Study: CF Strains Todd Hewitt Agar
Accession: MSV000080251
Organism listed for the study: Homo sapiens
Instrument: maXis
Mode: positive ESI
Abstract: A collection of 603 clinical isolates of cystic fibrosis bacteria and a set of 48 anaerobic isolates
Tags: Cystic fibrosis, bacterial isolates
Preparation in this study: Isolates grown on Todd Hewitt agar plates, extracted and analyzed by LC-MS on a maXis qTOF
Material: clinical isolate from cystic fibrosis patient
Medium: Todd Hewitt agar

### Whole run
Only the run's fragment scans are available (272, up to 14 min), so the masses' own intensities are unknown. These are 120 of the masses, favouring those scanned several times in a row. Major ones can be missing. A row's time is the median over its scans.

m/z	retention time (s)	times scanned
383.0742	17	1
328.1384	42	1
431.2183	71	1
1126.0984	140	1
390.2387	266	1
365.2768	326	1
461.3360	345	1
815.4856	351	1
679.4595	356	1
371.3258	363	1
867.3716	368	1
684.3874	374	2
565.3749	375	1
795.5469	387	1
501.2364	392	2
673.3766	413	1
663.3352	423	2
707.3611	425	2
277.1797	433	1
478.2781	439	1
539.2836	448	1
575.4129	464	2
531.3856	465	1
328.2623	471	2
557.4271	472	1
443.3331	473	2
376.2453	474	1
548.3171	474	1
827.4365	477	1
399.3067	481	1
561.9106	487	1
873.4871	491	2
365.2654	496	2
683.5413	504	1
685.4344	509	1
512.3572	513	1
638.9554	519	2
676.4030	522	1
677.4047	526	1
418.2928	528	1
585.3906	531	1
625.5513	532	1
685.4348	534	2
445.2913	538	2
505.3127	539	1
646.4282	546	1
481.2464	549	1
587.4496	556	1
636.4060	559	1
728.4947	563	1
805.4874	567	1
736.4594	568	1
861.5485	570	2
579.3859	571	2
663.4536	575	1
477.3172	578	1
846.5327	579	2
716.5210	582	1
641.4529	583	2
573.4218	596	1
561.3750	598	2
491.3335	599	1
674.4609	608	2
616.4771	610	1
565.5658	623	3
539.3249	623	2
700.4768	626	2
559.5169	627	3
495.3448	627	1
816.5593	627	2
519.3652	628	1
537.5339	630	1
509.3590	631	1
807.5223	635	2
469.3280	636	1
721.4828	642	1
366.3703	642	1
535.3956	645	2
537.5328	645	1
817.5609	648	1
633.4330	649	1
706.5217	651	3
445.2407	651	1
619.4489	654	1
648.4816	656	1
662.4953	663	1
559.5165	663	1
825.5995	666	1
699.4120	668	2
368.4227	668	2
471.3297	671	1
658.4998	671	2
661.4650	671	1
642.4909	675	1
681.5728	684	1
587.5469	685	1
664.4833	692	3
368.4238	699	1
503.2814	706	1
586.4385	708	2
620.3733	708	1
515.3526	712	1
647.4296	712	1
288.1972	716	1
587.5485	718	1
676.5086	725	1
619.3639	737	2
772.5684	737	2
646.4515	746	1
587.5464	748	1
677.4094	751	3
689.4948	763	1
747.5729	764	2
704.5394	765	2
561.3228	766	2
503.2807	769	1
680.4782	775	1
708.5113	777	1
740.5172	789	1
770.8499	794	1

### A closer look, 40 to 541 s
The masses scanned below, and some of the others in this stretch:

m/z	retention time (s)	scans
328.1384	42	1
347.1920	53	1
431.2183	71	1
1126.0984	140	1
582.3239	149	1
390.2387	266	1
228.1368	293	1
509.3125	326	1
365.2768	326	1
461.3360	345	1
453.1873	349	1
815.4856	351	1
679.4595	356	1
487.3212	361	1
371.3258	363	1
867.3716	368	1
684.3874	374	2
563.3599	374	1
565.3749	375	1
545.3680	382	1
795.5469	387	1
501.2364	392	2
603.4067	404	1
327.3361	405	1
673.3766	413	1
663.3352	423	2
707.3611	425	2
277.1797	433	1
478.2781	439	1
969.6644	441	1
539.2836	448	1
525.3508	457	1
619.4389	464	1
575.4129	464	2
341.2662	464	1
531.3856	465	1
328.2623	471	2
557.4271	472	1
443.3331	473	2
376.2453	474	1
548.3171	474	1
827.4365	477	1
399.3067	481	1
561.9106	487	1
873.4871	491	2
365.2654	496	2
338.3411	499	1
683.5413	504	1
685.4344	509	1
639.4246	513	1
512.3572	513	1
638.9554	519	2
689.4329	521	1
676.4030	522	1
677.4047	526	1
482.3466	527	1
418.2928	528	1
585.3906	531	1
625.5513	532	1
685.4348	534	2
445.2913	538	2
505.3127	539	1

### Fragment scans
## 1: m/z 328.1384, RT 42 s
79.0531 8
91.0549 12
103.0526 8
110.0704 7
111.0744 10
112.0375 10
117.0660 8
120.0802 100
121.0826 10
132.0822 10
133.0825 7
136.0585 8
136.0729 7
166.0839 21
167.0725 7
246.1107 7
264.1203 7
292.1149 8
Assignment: Neutral losses: C6H10O5 to 166.0839. C15H22NO7+; most likely C15H21NO7 as [M+H]+. No structure assigned. Estimated probability 0.86. Class: Carboxylic acids and derivatives. A better scan would help confirm this.

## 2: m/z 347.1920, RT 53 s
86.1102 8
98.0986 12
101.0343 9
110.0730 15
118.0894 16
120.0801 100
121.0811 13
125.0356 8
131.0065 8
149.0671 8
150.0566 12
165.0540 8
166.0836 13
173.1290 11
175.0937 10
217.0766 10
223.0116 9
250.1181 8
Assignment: Ion formula probably C14H27N4O6+. The call may need more than this one scan. Estimated probability 0.53.
Structure candidates for C14H26N4O6 [M+H]+, most likely first: Leu-Gln-Ser, CC(C)CC(N)C(=O)NC(CCC(N)=O)C(=O)NC(CO)C(=O)O 16%; Ile-Gln-Ser, CCC(C)C(N)C(=O)NC(CCC(N)=O)C(=O)NC(CO)C(=O)O 4%; other 80%

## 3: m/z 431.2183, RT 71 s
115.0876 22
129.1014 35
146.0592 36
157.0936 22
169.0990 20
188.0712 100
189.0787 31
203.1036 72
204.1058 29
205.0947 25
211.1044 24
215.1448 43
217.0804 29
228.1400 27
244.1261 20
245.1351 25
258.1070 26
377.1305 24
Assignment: Neutral losses: C8H13NO5 to 228.1400. Small ions: 115.0876 C5H11N2O+. Tentative formulas, best first: C19H32N6NaO2S+ 0.12.

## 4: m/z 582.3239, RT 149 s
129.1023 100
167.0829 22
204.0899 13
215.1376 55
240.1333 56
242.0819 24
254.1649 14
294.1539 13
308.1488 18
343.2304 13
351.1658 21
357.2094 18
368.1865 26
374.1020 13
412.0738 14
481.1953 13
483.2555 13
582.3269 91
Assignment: C26H44N7O8+; most likely C26H43N7O8 as [M+H]+. No structure assigned. Estimated probability 0.91. Class: Polypeptides. A better scan would help confirm this.

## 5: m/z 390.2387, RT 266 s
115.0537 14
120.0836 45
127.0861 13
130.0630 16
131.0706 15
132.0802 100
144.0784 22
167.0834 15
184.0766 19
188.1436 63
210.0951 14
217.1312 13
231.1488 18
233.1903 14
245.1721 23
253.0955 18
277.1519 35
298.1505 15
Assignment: Small ions: 132.0802 C9H10N+, 115.0537 C9H7+.

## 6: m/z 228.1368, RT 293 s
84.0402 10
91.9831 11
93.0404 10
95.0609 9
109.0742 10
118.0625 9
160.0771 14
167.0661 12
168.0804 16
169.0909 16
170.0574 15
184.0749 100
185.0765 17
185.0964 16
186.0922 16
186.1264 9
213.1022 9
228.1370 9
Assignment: Tentative formulas, best first: C15H18NO+ 0.30.

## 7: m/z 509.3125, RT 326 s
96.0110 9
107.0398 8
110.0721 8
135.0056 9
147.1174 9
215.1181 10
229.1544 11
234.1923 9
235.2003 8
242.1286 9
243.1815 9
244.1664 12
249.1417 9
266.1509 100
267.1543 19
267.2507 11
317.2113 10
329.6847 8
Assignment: Ion formula probably C32H42N2NaO2+. A better scan would help confirm this. Estimated probability 0.89.

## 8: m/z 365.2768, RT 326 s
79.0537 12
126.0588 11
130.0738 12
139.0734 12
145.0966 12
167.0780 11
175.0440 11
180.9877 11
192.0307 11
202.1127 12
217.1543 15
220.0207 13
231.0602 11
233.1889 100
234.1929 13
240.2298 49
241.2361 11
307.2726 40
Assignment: Tentatively Lauramidopropyl betaine, CCCCCCCCCCCC(=O)NCCC[N+](C)(C)CC(=O)[O-] or a related isomer (C19H38N2O3, [M+Na]+). A better scan would help confirm this. Estimated probability 0.58.

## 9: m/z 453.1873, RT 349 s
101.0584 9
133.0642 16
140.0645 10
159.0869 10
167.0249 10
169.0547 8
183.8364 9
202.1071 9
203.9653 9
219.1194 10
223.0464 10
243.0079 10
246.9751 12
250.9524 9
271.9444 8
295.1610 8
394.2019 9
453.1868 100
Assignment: Ion formula probably C24H30NaO7+. This ion alone may not settle the call.

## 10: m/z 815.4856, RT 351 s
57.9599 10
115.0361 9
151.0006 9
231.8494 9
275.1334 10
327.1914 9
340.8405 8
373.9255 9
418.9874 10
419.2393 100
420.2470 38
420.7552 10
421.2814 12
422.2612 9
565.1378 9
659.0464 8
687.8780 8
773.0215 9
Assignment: Ion formula probably C44H72NaO12+. A better scan would help confirm this. Estimated probability 0.71.

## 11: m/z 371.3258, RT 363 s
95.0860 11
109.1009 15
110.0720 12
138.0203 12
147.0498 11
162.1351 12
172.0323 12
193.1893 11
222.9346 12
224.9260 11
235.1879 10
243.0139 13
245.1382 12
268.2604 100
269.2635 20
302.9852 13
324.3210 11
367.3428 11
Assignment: Assigned ions: 268.2604 C17H34NO+, 109.1009 C8H13+, 95.0860 C7H11+. Ion formula C21H43N2O3+; adduct and structure open.

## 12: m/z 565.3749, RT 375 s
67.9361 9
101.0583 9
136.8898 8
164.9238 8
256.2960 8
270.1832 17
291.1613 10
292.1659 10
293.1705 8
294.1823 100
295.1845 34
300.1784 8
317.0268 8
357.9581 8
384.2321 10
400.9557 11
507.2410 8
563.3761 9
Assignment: Ion formula probably C36H50N2NaO2+. This ion alone may not settle the call. Estimated probability 0.81.

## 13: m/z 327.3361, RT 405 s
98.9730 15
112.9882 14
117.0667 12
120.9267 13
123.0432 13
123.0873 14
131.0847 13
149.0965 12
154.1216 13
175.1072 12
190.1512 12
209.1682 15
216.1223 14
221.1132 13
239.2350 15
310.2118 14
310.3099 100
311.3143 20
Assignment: Neutral losses: NH3 to 310.3099. Fragments: 310.3099 C20H40NO+, 239.2350 C16H31O+, 154.1216 C9H16NO+. C20H43N2O+; most likely C20H42N2O as [M+H]+. No structure assigned. Much of the strong signal is not assigned to this ion.

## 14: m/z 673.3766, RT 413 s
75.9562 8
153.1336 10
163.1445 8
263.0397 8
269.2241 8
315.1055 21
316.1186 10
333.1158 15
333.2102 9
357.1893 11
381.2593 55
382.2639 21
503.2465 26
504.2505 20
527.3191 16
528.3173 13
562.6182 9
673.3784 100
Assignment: Neutral losses: C6H10O4 to 527.3191. C32H58NaO13+; most likely C32H58O13 as [M+Na]+. No structure assigned. Estimated probability 0.73.
Structure candidates for C32H58O13 [M+Na]+, most likely first: Rha-Rha-C10-C10, CCCCCCCC(CC(=O)O)OC(=O)CC(CCCCCCC)OC1OC(C)C(O)C(O)C1OC1OC(C)C(O)C(O)C1O 38%; CCCCCCCC(CC(=O)O)OC(=O)CC(CCCCCCC)OC1OC(C)C(O)C(OC2OC(C)C(O)C(O)C2O)C1O 10%; CCCCCC(C)C(CC(=O)O)OC(=O)CC(OC1OC(C)C(O)C(O)C1OC1OC(C)C(O)C(O)C1O)C(C)CCCCC 8%; other 44%

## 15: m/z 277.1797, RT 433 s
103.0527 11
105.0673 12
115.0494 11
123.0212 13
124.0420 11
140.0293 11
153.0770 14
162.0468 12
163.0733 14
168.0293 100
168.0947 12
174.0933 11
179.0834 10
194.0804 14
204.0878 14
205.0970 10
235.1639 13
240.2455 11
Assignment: Ion formula probably C17H25O3+. Much of the strong signal is not assigned to this ion.

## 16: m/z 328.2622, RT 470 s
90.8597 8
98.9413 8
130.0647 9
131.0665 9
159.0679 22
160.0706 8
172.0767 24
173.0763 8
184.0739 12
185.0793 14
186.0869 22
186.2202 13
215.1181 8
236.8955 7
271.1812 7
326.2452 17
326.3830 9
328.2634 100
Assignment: Small ions: 130.0647 C9H8N+. Possible markers: 130.0647 (indole methylene).

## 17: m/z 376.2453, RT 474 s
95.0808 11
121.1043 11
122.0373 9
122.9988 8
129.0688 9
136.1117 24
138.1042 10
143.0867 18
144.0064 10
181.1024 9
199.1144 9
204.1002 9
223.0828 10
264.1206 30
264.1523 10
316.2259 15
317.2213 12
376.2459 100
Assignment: Small ions: 136.1117 C9H14N+.

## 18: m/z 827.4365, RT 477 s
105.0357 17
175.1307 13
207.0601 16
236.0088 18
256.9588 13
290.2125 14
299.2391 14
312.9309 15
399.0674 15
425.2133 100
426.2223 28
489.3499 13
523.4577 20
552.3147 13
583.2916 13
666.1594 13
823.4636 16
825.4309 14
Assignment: Ion formula probably C40H68NaO16+. A better scan would help confirm this. Estimated probability 0.78.

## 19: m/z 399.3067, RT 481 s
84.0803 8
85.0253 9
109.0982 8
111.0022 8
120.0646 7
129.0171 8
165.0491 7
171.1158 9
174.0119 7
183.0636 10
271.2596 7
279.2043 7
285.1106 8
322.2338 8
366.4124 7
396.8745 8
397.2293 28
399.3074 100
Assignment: Small ions: 120.0646 C4H10NO3+, 84.0803 C5H10N+. Possible markers: 84.0803 (lysine or pipecolate immonium).

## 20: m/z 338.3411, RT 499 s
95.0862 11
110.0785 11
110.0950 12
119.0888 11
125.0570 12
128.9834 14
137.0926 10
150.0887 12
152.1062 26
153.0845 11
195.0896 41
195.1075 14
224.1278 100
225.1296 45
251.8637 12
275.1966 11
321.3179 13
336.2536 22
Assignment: Small ions: 95.0862 C7H11+.

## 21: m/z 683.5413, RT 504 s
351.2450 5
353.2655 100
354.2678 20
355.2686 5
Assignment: Ion formula C38H76NaO8+; adduct and structure open. A better scan would help confirm this. Estimated probability 0.96.

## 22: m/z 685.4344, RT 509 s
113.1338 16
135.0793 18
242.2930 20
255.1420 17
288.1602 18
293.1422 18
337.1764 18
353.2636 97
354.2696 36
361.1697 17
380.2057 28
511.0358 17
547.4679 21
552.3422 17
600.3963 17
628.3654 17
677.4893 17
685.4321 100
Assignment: Ion formula probably C42H63NaO4P+. This ion alone may not settle the call.

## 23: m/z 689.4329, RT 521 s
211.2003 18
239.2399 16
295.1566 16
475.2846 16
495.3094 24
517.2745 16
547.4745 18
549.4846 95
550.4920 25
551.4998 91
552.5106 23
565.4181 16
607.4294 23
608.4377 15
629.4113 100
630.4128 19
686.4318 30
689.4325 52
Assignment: Neutral losses: C2H4O2 to 629.4113. Ion formula probably C34H57N8O7+. The call may need more than this one scan.

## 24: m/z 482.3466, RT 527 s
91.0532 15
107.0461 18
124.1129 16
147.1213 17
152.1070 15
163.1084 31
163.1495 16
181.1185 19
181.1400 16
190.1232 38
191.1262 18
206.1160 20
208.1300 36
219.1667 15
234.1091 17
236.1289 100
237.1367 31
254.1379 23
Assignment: Small ions: 124.1129 C8H14N+.

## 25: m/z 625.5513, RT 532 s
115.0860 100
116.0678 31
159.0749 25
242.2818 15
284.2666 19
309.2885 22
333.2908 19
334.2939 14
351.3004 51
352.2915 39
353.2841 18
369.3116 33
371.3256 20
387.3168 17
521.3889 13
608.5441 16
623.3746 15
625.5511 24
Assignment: Fragment formulas: 369.3116 C21H41N2O3+, 351.3004 C21H39N2O2+, 159.0749 C6H11N2O3+, 115.0860 C5H11N2O+. Ion formula probably C37H73N2O5+. Estimated probability 0.84. Class: Carboxylic acids and derivatives.
Structure candidates for C37H72N2O5 [M+H]+, most likely first: CCCCCCCCCCCCCCCC(=O)OC(CCCCCCCCCCCCC)CC(=O)NC(CCCN)C(=O)O 15%; CCCCCCCCCCCCCCCC(=O)OC(CCCCCCCC)CCCCCCC(=O)NC(CCCN)C(=O)O 12%; CCCCCCCCCCCCCCCC(=O)OC(CCCCCCCCCCCCCC)C(=O)NC(CCCN)C(=O)O 3%; other 70%

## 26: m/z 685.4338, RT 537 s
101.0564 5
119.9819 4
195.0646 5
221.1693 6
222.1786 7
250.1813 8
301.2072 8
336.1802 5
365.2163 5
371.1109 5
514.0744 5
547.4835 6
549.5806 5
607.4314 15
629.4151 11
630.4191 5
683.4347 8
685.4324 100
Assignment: Ion formula probably C42H63NaO4P+. This ion alone may not settle the call.

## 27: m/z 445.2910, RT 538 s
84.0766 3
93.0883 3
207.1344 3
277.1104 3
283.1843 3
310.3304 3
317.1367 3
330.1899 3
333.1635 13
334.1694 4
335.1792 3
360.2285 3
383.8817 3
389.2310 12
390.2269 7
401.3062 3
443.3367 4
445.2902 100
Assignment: Ion formula probably C25H42NaO5+. This ion alone may not settle the call.

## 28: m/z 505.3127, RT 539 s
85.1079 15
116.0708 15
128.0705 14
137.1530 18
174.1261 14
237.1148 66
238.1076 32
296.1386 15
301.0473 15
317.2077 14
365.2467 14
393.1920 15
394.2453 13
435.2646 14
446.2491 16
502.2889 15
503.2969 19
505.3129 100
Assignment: Small ions: 116.0708 C5H10NO2+.

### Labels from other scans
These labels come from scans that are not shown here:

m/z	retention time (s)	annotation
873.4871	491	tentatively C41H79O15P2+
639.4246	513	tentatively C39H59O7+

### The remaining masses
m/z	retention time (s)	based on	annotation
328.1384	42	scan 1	probably C15H21NO7 [M+H]+
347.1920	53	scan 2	tentatively C14H27N4O6+
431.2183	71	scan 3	unknown
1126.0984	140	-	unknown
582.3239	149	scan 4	probably C26H43N7O8 [M+H]+
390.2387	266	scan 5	unknown
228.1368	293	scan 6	unknown
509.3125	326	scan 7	tentatively C32H42N2NaO2+
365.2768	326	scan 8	tentatively Lauramidopropyl betaine or an isomer, C19H38N2O3 [M+Na]+, usually a lab contaminant
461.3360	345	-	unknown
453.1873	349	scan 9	tentatively C24H30NaO7+
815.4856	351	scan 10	tentatively C44H72NaO12+
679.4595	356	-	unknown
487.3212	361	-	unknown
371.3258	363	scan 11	probably C21H43N2O3+
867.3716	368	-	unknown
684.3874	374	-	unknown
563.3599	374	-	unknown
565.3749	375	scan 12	tentatively C36H50N2NaO2+
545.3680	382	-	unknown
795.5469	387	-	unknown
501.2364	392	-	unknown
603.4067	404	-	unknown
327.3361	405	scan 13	probably C20H42N2O [M+H]+ (the spectrum may be mixed)
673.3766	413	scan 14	probably C32H58O13 [M+Na]+
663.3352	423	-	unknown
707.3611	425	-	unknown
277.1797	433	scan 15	tentatively C17H25O3+ (the spectrum may be mixed)
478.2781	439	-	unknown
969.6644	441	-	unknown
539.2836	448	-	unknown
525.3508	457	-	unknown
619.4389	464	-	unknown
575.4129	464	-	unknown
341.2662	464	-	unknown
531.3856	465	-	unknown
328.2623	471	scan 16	unknown
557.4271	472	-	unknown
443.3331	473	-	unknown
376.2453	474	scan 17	unknown
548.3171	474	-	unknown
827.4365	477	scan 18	tentatively C40H68NaO16+
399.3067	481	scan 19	unknown
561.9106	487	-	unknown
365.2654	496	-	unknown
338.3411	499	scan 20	unknown
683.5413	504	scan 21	probably C38H76NaO8+
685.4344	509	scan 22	tentatively C42H63NaO4P+
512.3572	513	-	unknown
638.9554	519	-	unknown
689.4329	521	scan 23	tentatively C34H57N8O7+
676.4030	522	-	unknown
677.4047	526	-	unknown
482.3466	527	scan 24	unknown
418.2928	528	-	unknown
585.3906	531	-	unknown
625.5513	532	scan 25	tentatively C37H73N2O5+
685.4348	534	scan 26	tentatively C42H63NaO4P+
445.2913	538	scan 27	tentatively C25H42NaO5+
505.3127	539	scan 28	unknown